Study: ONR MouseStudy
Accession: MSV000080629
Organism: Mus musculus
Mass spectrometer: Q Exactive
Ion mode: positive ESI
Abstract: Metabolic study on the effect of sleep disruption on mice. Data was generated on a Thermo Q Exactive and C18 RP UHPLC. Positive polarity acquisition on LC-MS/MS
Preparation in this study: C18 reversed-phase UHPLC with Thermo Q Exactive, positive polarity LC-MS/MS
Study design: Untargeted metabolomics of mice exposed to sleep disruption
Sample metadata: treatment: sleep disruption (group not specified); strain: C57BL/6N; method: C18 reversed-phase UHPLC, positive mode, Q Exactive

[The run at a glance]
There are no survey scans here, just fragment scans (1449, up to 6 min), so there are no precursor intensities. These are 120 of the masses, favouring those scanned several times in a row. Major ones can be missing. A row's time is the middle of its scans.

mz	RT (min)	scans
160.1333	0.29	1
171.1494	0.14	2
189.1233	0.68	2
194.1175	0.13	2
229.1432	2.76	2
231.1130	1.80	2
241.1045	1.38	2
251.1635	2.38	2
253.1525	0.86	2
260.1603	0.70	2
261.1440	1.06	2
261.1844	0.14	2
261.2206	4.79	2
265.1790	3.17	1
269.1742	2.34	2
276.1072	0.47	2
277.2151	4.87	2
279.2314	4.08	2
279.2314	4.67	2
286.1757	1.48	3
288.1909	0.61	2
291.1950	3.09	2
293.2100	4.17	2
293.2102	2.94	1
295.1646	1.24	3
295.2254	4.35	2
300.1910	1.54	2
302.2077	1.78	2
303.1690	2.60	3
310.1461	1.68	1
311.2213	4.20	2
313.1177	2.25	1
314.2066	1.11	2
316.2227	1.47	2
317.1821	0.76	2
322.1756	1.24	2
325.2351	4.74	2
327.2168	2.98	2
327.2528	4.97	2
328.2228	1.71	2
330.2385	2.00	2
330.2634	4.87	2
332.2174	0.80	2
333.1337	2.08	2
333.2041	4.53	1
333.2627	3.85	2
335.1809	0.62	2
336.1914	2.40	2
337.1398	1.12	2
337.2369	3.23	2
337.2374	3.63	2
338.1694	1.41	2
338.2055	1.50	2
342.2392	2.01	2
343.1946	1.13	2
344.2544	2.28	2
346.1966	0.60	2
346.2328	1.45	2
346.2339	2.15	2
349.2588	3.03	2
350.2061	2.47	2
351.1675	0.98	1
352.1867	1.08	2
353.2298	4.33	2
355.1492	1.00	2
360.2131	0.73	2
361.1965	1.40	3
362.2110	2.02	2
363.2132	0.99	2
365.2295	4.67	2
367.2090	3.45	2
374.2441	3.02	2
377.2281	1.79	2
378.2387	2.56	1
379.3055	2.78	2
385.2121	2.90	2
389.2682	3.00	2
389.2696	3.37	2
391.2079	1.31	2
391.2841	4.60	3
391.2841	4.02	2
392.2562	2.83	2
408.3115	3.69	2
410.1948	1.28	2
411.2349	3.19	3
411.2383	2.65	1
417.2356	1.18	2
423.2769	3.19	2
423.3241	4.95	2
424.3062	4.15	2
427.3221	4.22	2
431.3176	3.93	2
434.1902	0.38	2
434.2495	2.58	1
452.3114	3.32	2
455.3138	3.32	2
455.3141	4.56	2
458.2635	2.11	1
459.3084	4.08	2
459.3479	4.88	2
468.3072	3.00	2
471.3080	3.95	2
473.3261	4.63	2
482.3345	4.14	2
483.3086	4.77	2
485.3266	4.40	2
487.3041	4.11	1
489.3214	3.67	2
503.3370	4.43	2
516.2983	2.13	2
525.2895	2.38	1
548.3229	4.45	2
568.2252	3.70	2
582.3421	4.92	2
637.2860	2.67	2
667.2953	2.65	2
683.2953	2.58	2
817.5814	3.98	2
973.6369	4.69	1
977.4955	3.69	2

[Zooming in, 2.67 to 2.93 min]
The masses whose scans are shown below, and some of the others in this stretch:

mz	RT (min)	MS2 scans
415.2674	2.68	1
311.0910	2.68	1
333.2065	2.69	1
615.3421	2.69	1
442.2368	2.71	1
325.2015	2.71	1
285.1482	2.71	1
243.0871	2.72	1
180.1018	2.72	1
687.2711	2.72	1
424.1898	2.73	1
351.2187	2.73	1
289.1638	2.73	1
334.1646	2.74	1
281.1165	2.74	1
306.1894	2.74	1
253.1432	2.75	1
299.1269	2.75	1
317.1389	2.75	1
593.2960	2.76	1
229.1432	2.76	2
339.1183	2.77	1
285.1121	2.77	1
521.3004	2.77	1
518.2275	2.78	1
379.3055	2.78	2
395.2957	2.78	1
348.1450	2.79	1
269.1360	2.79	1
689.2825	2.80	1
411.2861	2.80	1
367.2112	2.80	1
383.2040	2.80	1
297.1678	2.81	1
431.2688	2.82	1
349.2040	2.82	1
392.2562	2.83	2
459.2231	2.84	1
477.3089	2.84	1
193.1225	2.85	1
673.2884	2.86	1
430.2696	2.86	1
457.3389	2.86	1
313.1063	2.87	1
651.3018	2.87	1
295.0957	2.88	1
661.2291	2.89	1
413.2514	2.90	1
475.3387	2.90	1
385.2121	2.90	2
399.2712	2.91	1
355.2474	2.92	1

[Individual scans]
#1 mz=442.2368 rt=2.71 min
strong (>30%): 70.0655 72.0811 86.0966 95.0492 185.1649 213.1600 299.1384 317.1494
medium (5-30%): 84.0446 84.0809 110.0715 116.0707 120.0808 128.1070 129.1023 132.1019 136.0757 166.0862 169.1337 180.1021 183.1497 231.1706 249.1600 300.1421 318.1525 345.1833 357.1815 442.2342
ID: Low-mass fragments fit 169.1337 C9H17N2O+, 120.0808 C8H10N+, 116.0707 C5H10NO2+, 86.0966 C5H12N+, 84.0809 C5H10N+, 84.0446 C4H6NO+, 72.0811 C4H10N+, 70.0655 C4H8N+. Possible markers: 120.0808 (phenylalanine immonium), 86.0966 (leucine or isoleucine immonium), 84.0809 (lysine or pipecolate immonium). No formula scored well. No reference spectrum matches.

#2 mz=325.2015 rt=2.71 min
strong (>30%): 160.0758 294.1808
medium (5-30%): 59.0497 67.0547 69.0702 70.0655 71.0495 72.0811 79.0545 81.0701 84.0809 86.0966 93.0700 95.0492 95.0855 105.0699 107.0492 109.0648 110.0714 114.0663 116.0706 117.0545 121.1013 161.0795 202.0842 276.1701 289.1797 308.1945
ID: Neutral losses: 2 H2O to 289.1797. Low-mass fragments fit 117.0545 C5H9O3+, 116.0706 C5H10NO2+, 107.0492 C7H7O+, 105.0699 C8H9+, 95.0855 C7H11+, 95.0492 C6H7O+, 93.0700 C7H9+, 86.0966 C5H12N+, 84.0809 C5H10N+, 81.0701 C6H9+, 79.0545 C6H7+, 72.0811 C4H10N+, 71.0495 C4H7O+, 70.0655 C4H8N+, 69.0702 C5H9+, 67.0547 C5H7+, 59.0497 C3H7O+. Possible markers: 86.0966 (leucine or isoleucine immonium), 84.0809 (lysine or pipecolate immonium). No formula scored well. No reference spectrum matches.

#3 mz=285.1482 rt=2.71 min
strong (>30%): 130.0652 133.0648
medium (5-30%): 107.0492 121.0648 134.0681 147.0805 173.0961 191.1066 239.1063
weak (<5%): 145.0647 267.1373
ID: Ion C18H21O3+, likely [M+H]+ of C18H20O3; structure open. (p = 0.78).
Ranked candidates for C18H20O3 [M+H]+: CC1c2cc(CCCO)ccc2OC1c1ccc(O)cc1 0.10; CC(O)Cc1ccc2c(c1)C(C)C(c1ccc(O)cc1)O2 0.04; something else 0.86
Peak formulas, by exact mass: 267.1373 = C18H19O2+ loss of H2O; 239.1063 = C16H15O2+ loss of C2H6O; 191.1066 = C12H15O2+ loss of C6H6O; 173.0961 = C12H13O+ loss of C6H8O2; 147.0805 = C10H11O+ loss of C8H10O2; 145.0647 = C10H9O+ loss of C8H12O2; 133.0648 = C9H9O+ loss of C9H12O2; 121.0648 = C8H9O+ loss of C10H12O2; 107.0492 = C7H7O+ loss of C11H14O2

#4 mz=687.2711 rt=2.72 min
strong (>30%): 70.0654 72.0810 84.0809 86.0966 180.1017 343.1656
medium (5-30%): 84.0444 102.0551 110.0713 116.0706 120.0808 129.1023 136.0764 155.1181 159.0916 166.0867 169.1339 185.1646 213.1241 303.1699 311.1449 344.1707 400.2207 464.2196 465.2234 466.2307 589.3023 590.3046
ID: Low-mass fragments fit 169.1339 C9H17N2O+, 159.0916 C10H11N2+, 155.1181 C8H15N2O+, 136.0764 C8H10NO+, 120.0808 C8H10N+, 116.0706 C5H10NO2+, 102.0551 C4H8NO2+, 86.0966 C5H12N+, 84.0809 C5H10N+, 84.0444 C4H6NO+, 72.0810 C4H10N+, 70.0654 C4H8N+. Possible markers: 120.0808 (phenylalanine immonium), 86.0966 (leucine or isoleucine immonium), 84.0809 (lysine or pipecolate immonium). No formula scored well. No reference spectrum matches.

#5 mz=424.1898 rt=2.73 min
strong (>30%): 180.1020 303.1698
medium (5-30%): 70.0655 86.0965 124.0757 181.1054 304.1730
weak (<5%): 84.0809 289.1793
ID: Low-mass fragments fit 86.0965 C5H12N+, 70.0655 C4H8N+. Tentative formulas, best first: C20H30N3O5S+ 0.21. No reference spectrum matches.

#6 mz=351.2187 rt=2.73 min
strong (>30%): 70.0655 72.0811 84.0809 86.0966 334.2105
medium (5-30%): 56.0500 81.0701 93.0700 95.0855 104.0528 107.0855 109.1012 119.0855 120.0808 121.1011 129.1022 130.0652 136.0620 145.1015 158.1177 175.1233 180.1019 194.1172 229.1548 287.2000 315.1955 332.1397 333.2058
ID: Low-mass fragments fit 145.1015 C11H13+, 130.0652 C9H8N+, 120.0808 C8H10N+, 119.0855 C9H11+, 109.1012 C8H13+, 107.0855 C8H11+, 95.0855 C7H11+, 93.0700 C7H9+, 86.0966 C5H12N+, 84.0809 C5H10N+, 81.0701 C6H9+, 72.0811 C4H10N+, 70.0655 C4H8N+, 56.0500 C3H6N+. Possible markers: 120.0808 (phenylalanine immonium), 86.0966 (leucine or isoleucine immonium), 84.0809 (lysine or pipecolate immonium). No formula scored well. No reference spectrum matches.

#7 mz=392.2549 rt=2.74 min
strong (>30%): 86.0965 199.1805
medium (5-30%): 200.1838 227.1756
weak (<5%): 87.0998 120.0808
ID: Tentatively Leu-Leu-Phe, CC(C)CC(N)C(=O)NC(CC(C)C)C(=O)NC(Cc1ccccc1)C(=O)O or a related isomer (C21H33N3O4, [M+H]+). (p = 0.52). Class: Polypeptides.
Ranked candidates for C21H33N3O4 [M+H]+: Leu-Leu-Phe, CC(C)CC(N)C(=O)NC(CC(C)C)C(=O)NC(Cc1ccccc1)C(=O)O 0.21; Ile-Leu-Phe, CCC(C)C(N)C(=O)NC(CC(C)C)C(=O)NC(Cc1ccccc1)C(=O)O 0.05; Leu-Ile-Phe, CCC(C)C(NC(=O)C(N)CC(C)C)C(=O)NC(Cc1ccccc1)C(=O)O 0.05; Ile-Ile-Phe, CCC(C)C(N)C(=O)NC(C(=O)NC(Cc1ccccc1)C(=O)O)C(C)CC 0.04; something else 0.65
Peak formulas, by exact mass: 227.1756 = C12H23N2O2+ loss of C9H11NO2; 199.1805 = C11H23N2O+ loss of C10H11NO3; 120.0808 = C8H10N+; 86.0965 = C5H12N+

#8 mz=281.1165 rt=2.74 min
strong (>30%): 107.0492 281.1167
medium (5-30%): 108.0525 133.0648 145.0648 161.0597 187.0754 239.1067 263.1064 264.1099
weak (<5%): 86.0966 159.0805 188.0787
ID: Composition C18H17O3+; not identified further. (p = 1.00).
Ranked candidates: Enterolactone, O=C1OCC(Cc2cccc(O)c2)C1Cc1cccc(O)c1 as [M+H-H2O]+ 0.24; O=CC(=Cc1ccc(O)cc1)CC=Cc1ccc(O)cc1 as [M+H]+ 0.09; something else 0.67
Peak formulas, by exact mass: 281.1167 = C18H17O3+ precursor; 263.1064 = C18H15O2+ loss of H2O; 239.1067 = C16H15O2+ loss of C2H2O; 187.0754 = C12H11O2+ loss of C6H6O; 161.0597 = C10H9O2+ loss of C8H8O; 159.0805 = C11H11O+ loss of C7H6O2; 145.0648 = C10H9O+ loss of C8H8O2; 133.0648 = C9H9O+ loss of C9H8O2; 107.0492 = C7H7O+ loss of C11H10O2

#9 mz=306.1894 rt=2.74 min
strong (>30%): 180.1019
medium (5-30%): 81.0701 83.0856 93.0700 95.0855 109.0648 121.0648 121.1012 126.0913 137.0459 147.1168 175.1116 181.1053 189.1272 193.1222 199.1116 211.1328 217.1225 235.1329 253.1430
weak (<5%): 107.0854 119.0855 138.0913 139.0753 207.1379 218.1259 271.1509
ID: Ion C14H28NO6+, likely [M+NH4]+ of C14H24O6; structure open.

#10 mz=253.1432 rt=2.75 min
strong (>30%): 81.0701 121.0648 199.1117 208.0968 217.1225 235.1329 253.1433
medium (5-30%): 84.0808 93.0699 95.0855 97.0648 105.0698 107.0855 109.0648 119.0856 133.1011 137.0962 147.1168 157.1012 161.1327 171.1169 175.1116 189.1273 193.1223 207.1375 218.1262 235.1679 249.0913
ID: Neutral losses: H2O to 235.1329, 2 H2O to 217.1225, 3 H2O to 199.1117, CH2O2 + H2O to 189.1273. Low-mass fragments fit 161.1327 C12H17+, 147.1168 C11H15+, 137.0962 C9H13O+, 119.0856 C9H11+, 107.0855 C8H11+, 105.0698 C8H9+, 95.0855 C7H11+, 93.0699 C7H9+, 84.0808 C5H10N+, 81.0701 C6H9+. No formula scored well. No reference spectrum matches.

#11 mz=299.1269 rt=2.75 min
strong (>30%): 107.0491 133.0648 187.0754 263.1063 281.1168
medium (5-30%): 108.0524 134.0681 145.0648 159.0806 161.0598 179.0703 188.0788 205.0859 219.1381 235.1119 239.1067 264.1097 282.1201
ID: C18H18O4, [M+H]+: Enterolactone or an isomer (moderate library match). O=C1OCC(Cc2cccc(O)c2)C1Cc1cccc(O)c1.
Peak formulas, by exact mass: 281.1168 = C18H17O3+ loss of H2O; 263.1063 = C18H15O2+ loss of 2 H2O; 239.1067 = C16H15O2+ loss of C2H4O2; 235.1119 = C17H15O+ loss of CH2O2 + H2O; 205.0859 = C12H13O3+ loss of C6H6O; 187.0754 = C12H11O2+ loss of C6H8O2; 179.0703 = C10H11O3+ loss of C8H8O; 161.0598 = C10H9O2+ loss of C8H10O2; 159.0806 = C11H11O+ loss of C7H8O3; 145.0648 = C10H9O+ loss of C8H10O3; 133.0648 = C9H9O+ loss of C9H10O3; 107.0491 = C7H7O+ loss of C11H12O3

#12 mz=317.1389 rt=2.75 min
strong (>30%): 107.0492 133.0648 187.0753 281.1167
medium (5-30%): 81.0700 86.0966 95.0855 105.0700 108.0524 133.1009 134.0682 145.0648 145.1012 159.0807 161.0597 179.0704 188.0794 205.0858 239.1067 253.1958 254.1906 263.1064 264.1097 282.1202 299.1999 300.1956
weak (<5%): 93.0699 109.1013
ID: Neutral losses: 3 H2O to 263.1064. Low-mass fragments fit 145.1012 C11H13+, 105.0700 C8H9+, 95.0855 C7H11+, 86.0966 C5H12N+, 81.0700 C6H9+. No formula scored well. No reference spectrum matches.

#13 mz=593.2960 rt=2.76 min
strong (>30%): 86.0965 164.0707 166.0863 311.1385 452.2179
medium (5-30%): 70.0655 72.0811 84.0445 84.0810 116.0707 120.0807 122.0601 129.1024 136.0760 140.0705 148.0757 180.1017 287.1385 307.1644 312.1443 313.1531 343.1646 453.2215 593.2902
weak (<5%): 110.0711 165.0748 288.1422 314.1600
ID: Ion C32H41N4O7+, likely [M+H]+ of C32H40N4O7; structure open. (p = 0.84).
Peak formulas, by exact mass: 593.2902 = C32H41N4O7+ precursor; 452.2179 = C25H30N3O5+ loss of C7H11NO2; 343.1646 = C19H23N2O4+; 314.1600 = C15H24NO6+; 313.1531 = C18H21N2O3+; 311.1385 = C18H19N2O3+; 307.1644 = C16H23N2O4+; 287.1385 = C16H19N2O3+; 180.1017 = C10H14NO2+; 166.0863 = C9H12NO2+; 164.0707 = C9H10NO2+; 148.0757 = C9H10NO+; 140.0705 = C7H10NO2+; 136.0760 = C8H10NO+; 122.0601 = C7H8NO+; 120.0807 = C8H10N+; 116.0707 = C5H10NO2+; 110.0711 = C5H8N3+; 86.0965 = C5H12N+; 84.0810 = C5H10N+; 84.0445 = C4H6NO+; 72.0811 = C4H10N+; 70.0655 = C4H8N+

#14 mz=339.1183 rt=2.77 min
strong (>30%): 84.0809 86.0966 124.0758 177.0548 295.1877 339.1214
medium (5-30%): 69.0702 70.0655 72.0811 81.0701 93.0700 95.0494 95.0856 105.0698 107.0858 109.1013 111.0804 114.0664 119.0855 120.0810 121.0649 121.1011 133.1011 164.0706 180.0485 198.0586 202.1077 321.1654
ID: Low-mass fragments fit 124.0758 C7H10NO+, 121.0649 C8H9O+, 120.0810 C8H10N+, 119.0855 C9H11+, 109.1013 C8H13+, 107.0858 C8H11+, 105.0698 C8H9+, 95.0856 C7H11+, 95.0494 C6H7O+, 93.0700 C7H9+, 86.0966 C5H12N+, 84.0809 C5H10N+, 81.0701 C6H9+, 72.0811 C4H10N+, 70.0655 C4H8N+, 69.0702 C5H9+. Possible markers: 120.0810 (phenylalanine immonium), 86.0966 (leucine or isoleucine immonium), 84.0809 (lysine or pipecolate immonium). No formula scored well. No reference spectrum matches.

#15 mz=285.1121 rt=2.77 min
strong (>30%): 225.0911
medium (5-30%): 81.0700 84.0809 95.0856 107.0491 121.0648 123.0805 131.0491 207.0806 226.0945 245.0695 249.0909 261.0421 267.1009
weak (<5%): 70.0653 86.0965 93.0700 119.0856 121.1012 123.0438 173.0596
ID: Ion formula probably C17H17O4+. A better scan would help confirm this. (p = 0.83).
Peak formulas, by exact mass: 267.1009 = C17H15O3+ loss of H2O; 249.0909 = C17H13O2+ loss of 2 H2O; 225.0911 = C15H13O2+ loss of C2H4O2; 207.0806 = C15H11O+ loss of C2H6O3; 173.0596 = C11H9O2+ loss of C6H8O2; 131.0491 = C9H7O+ loss of C8H10O3; 123.0805 = C8H11O+ loss of C9H6O3; 123.0438 = C7H7O2+ loss of C10H10O2; 121.0648 = C8H9O+ loss of C9H8O3; 119.0856 = C9H11+ loss of C8H6O4; 107.0491 = C7H7O+ loss of C10H10O3; 95.0856 = C7H11+ loss of C10H6O4; 93.0700 = C7H9+ loss of C10H8O4; 81.0700 = C6H9+

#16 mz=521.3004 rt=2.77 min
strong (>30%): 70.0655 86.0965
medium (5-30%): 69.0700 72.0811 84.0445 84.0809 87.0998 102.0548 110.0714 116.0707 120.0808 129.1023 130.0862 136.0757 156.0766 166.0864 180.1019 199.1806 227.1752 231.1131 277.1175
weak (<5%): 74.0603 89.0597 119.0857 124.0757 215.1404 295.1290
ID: Low-mass fragments fit 156.0766 C6H10N3O2+, 120.0808 C8H10N+, 116.0707 C5H10NO2+, 102.0548 C4H8NO2+, 86.0965 C5H12N+, 84.0809 C5H10N+, 84.0445 C4H6NO+, 72.0811 C4H10N+, 70.0655 C4H8N+, 69.0700 C5H9+. Possible markers: 120.0808 (phenylalanine immonium), 86.0965 (leucine or isoleucine immonium), 84.0809 (lysine or pipecolate immonium). Tentative formulas, best first: C31H41N2O5+ 0.33. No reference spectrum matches.

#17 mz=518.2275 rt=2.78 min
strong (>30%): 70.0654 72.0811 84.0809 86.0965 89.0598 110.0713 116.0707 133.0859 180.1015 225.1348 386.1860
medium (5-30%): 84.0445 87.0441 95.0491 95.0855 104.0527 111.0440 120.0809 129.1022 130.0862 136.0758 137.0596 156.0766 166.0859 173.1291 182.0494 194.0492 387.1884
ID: Neutral losses: C5H8O4 to 386.1860. Low-mass fragments fit 156.0766 C6H10N3O2+, 136.0758 C8H10NO+, 120.0809 C8H10N+, 116.0707 C5H10NO2+, 95.0855 C7H11+, 89.0598 C4H9O2+, 87.0441 C4H7O2+, 86.0965 C5H12N+, 84.0809 C5H10N+, 84.0445 C4H6NO+, 72.0811 C4H10N+, 70.0654 C4H8N+. Possible markers: 136.0758 (tyrosine immonium), 120.0809 (phenylalanine immonium), 89.0598 (polyethylene glycol unit). Tentative formulas, best first: C29H32N3O6+ 0.10. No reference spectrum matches.

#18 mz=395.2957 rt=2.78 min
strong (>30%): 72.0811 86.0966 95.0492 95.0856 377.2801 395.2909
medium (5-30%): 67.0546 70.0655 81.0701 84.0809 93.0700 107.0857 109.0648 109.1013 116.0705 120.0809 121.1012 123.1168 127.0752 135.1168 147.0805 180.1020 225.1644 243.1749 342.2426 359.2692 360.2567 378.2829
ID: Low-mass fragments fit 135.1168 C10H15+, 123.1168 C9H15+, 120.0809 C8H10N+, 116.0705 C5H10NO2+, 109.1013 C8H13+, 107.0857 C8H11+, 95.0856 C7H11+, 93.0700 C7H9+, 86.0966 C5H12N+, 84.0809 C5H10N+, 81.0701 C6H9+, 72.0811 C4H10N+, 70.0655 C4H8N+, 67.0546 C5H7+. Possible markers: 86.0966 (leucine or isoleucine immonium), 84.0809 (lysine or pipecolate immonium), 70.0655 (proline immonium). No formula scored well. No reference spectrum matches.

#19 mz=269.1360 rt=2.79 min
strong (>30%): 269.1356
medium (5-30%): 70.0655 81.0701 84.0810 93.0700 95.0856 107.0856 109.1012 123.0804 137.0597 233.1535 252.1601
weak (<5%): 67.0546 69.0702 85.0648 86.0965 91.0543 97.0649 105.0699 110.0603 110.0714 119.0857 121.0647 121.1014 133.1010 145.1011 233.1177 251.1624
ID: Low-mass fragments fit 145.1011 C11H13+, 119.0857 C9H11+, 110.0603 C6H8NO+, 109.1012 C8H13+, 107.0856 C8H11+, 105.0699 C8H9+, 97.0649 C6H9O+, 95.0856 C7H11+, 93.0700 C7H9+, 91.0543 C7H7+, 86.0965 C5H12N+, 85.0648 C5H9O+, 84.0810 C5H10N+, 81.0701 C6H9+, 70.0655 C4H8N+, 69.0702 C5H9+, 67.0546 C5H7+. Possible markers: 91.0543 (benzyl or tropylium), 86.0965 (leucine or isoleucine immonium), 84.0810 (lysine or pipecolate immonium). No formula scored well. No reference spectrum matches.

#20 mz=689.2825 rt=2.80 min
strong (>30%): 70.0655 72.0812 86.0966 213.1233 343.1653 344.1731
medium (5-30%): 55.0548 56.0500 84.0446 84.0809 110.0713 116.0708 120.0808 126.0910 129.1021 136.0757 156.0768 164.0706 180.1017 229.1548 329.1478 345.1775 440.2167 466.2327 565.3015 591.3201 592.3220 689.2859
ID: Low-mass fragments fit 120.0808 C8H10N+, 116.0708 C5H10NO2+, 86.0966 C5H12N+, 84.0809 C5H10N+, 84.0446 C4H6NO+, 72.0812 C4H10N+, 70.0655 C4H8N+, 56.0500 C3H6N+, 55.0548 C4H7+. Possible markers: 120.0808 (phenylalanine immonium), 86.0966 (leucine or isoleucine immonium), 84.0809 (lysine or pipecolate immonium). No formula scored well. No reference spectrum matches.

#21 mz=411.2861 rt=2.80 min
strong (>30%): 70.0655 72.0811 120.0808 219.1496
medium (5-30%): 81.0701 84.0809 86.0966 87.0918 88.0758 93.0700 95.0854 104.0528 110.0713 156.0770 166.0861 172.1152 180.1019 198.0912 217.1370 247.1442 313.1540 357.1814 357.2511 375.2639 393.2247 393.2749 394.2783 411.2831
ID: Ion C22H39N2O5+, likely [M+H]+ of C22H38N2O5; structure open. A better scan would help confirm this. (p = 0.72).
Peak formulas, by exact mass: 411.2831 = C22H39N2O5+ precursor; 393.2749 = C22H37N2O4+ loss of H2O; 375.2639 = C22H35N2O3+ loss of 2 H2O; 219.1496 = C13H19N2O+ loss of C9H20O4; 198.0912 = C13H12NO+; 180.1019 = C10H14NO2+; 166.0861 = C9H12NO2+; 120.0808 = C8H10N+; 95.0854 = C7H11+; 93.0700 = C7H9+; 88.0758 = C4H10NO+; 87.0918 = C4H11N2+; 86.0966 = C5H12N+; 84.0809 = C5H10N+; 81.0701 = C6H9+; 72.0811 = C4H10N+; 70.0655 = C4H8N+

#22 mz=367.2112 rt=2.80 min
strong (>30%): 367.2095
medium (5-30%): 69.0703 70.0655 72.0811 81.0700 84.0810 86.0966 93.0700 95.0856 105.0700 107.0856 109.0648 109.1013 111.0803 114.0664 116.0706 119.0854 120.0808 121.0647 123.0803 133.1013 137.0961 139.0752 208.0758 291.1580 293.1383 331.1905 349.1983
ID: Neutral losses: 2 H2O to 331.1905. Low-mass fragments fit 120.0808 C8H10N+, 119.0854 C9H11+, 116.0706 C5H10NO2+, 109.1013 C8H13+, 107.0856 C8H11+, 105.0700 C8H9+, 95.0856 C7H11+, 93.0700 C7H9+, 86.0966 C5H12N+, 84.0810 C5H10N+, 81.0700 C6H9+, 72.0811 C4H10N+, 70.0655 C4H8N+, 69.0703 C5H9+. Possible markers: 120.0808 (phenylalanine immonium), 86.0966 (leucine or isoleucine immonium), 84.0810 (lysine or pipecolate immonium). No formula scored well. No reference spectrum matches.

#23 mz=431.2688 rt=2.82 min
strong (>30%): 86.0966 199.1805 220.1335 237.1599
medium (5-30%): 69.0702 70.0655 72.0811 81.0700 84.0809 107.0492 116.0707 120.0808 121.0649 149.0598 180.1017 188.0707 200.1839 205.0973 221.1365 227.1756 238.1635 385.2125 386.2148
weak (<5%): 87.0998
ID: Low-mass fragments fit 121.0649 C8H9O+, 120.0808 C8H10N+, 116.0707 C5H10NO2+, 86.0966 C5H12N+, 84.0809 C5H10N+, 81.0700 C6H9+, 72.0811 C4H10N+, 70.0655 C4H8N+, 69.0702 C5H9+. Possible markers: 86.0966 (leucine or isoleucine immonium). Tentative formulas, best first: C28H35N2O2+ 0.41. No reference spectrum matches.

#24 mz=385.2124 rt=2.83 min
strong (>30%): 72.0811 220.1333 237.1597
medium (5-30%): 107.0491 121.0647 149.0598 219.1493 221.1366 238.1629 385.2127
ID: Composition C22H29N2O4+; not identified further. (p = 0.98).
Peak formulas, by exact mass: 385.2127 = C22H29N2O4+ precursor; 237.1597 = C13H21N2O2+ loss of C9H8O2; 220.1333 = C13H18NO2+ loss of C9H11NO2; 219.1493 = C13H19N2O+ loss of C9H10O3; 149.0598 = C9H9O2+; 121.0647 = C8H9O+; 107.0491 = C7H7O+; 72.0811 = C4H10N+

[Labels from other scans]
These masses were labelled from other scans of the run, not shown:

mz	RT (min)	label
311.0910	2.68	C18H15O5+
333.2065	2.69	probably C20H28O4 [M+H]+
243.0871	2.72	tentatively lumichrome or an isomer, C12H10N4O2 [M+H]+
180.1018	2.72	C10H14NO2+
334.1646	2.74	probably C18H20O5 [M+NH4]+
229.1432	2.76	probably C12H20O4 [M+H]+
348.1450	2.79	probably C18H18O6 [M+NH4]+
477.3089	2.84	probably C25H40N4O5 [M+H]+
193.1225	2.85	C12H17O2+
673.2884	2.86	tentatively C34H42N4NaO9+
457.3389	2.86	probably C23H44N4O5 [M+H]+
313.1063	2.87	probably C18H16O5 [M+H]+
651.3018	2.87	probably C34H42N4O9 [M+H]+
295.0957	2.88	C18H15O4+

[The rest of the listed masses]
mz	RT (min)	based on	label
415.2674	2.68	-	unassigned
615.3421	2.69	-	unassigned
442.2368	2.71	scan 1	unassigned
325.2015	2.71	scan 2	unassigned
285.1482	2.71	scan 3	probably C18H20O3 [M+H]+
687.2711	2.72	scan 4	unassigned
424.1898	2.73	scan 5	unassigned
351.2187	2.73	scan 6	unassigned
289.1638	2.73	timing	probably [M+H]+ of the molecule that gives 306.1894 (C14H24O6)
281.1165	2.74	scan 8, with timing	probably [M+H-H2O]+ of the molecule that gives 299.1269 (tentatively Enterolactone or an isomer)
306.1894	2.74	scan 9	probably C14H24O6 [M+NH4]+
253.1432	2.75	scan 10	unassigned
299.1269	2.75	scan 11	tentatively Enterolactone or an isomer, C18H18O4 [M+H]+
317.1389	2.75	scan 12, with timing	probably [M+H]+ of the molecule that gives 334.1646 (C18H20O5)
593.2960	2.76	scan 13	probably C32H40N4O7 [M+H]+
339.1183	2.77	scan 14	unassigned
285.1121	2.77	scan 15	tentatively C17H17O4+
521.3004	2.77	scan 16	unassigned
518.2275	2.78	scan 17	unassigned
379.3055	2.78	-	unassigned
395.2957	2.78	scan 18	unassigned
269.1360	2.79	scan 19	unassigned
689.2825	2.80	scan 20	unassigned
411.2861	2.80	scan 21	probably C22H38N2O5 [M+H]+
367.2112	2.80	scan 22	unassigned
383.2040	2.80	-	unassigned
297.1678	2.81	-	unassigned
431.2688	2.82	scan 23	unassigned
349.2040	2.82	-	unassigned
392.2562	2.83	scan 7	tentatively Leu-Leu-Phe or an isomer, C21H33N3O4 [M+H]+
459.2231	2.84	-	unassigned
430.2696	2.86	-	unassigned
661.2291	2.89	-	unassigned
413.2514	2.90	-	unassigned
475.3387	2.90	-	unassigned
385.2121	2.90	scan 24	C22H29N2O4+
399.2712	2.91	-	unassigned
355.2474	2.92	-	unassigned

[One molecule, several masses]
- At 2.74 min, 2 masses probably come from one molecule, C18H20O5: 334.1646 [M+NH4]+ and 317.1389 [M+H]+.
- At 2.74 min, 2 masses probably come from one molecule, C14H24O6: 306.1894 [M+NH4]+ and 289.1638 [M+H]+.
- At 2.75 min, 2 masses probably come from one molecule, tentatively Enterolactone or an isomer (C18H18O4): 299.1269 [M+H]+ and 281.1165 [M+H-H2O]+.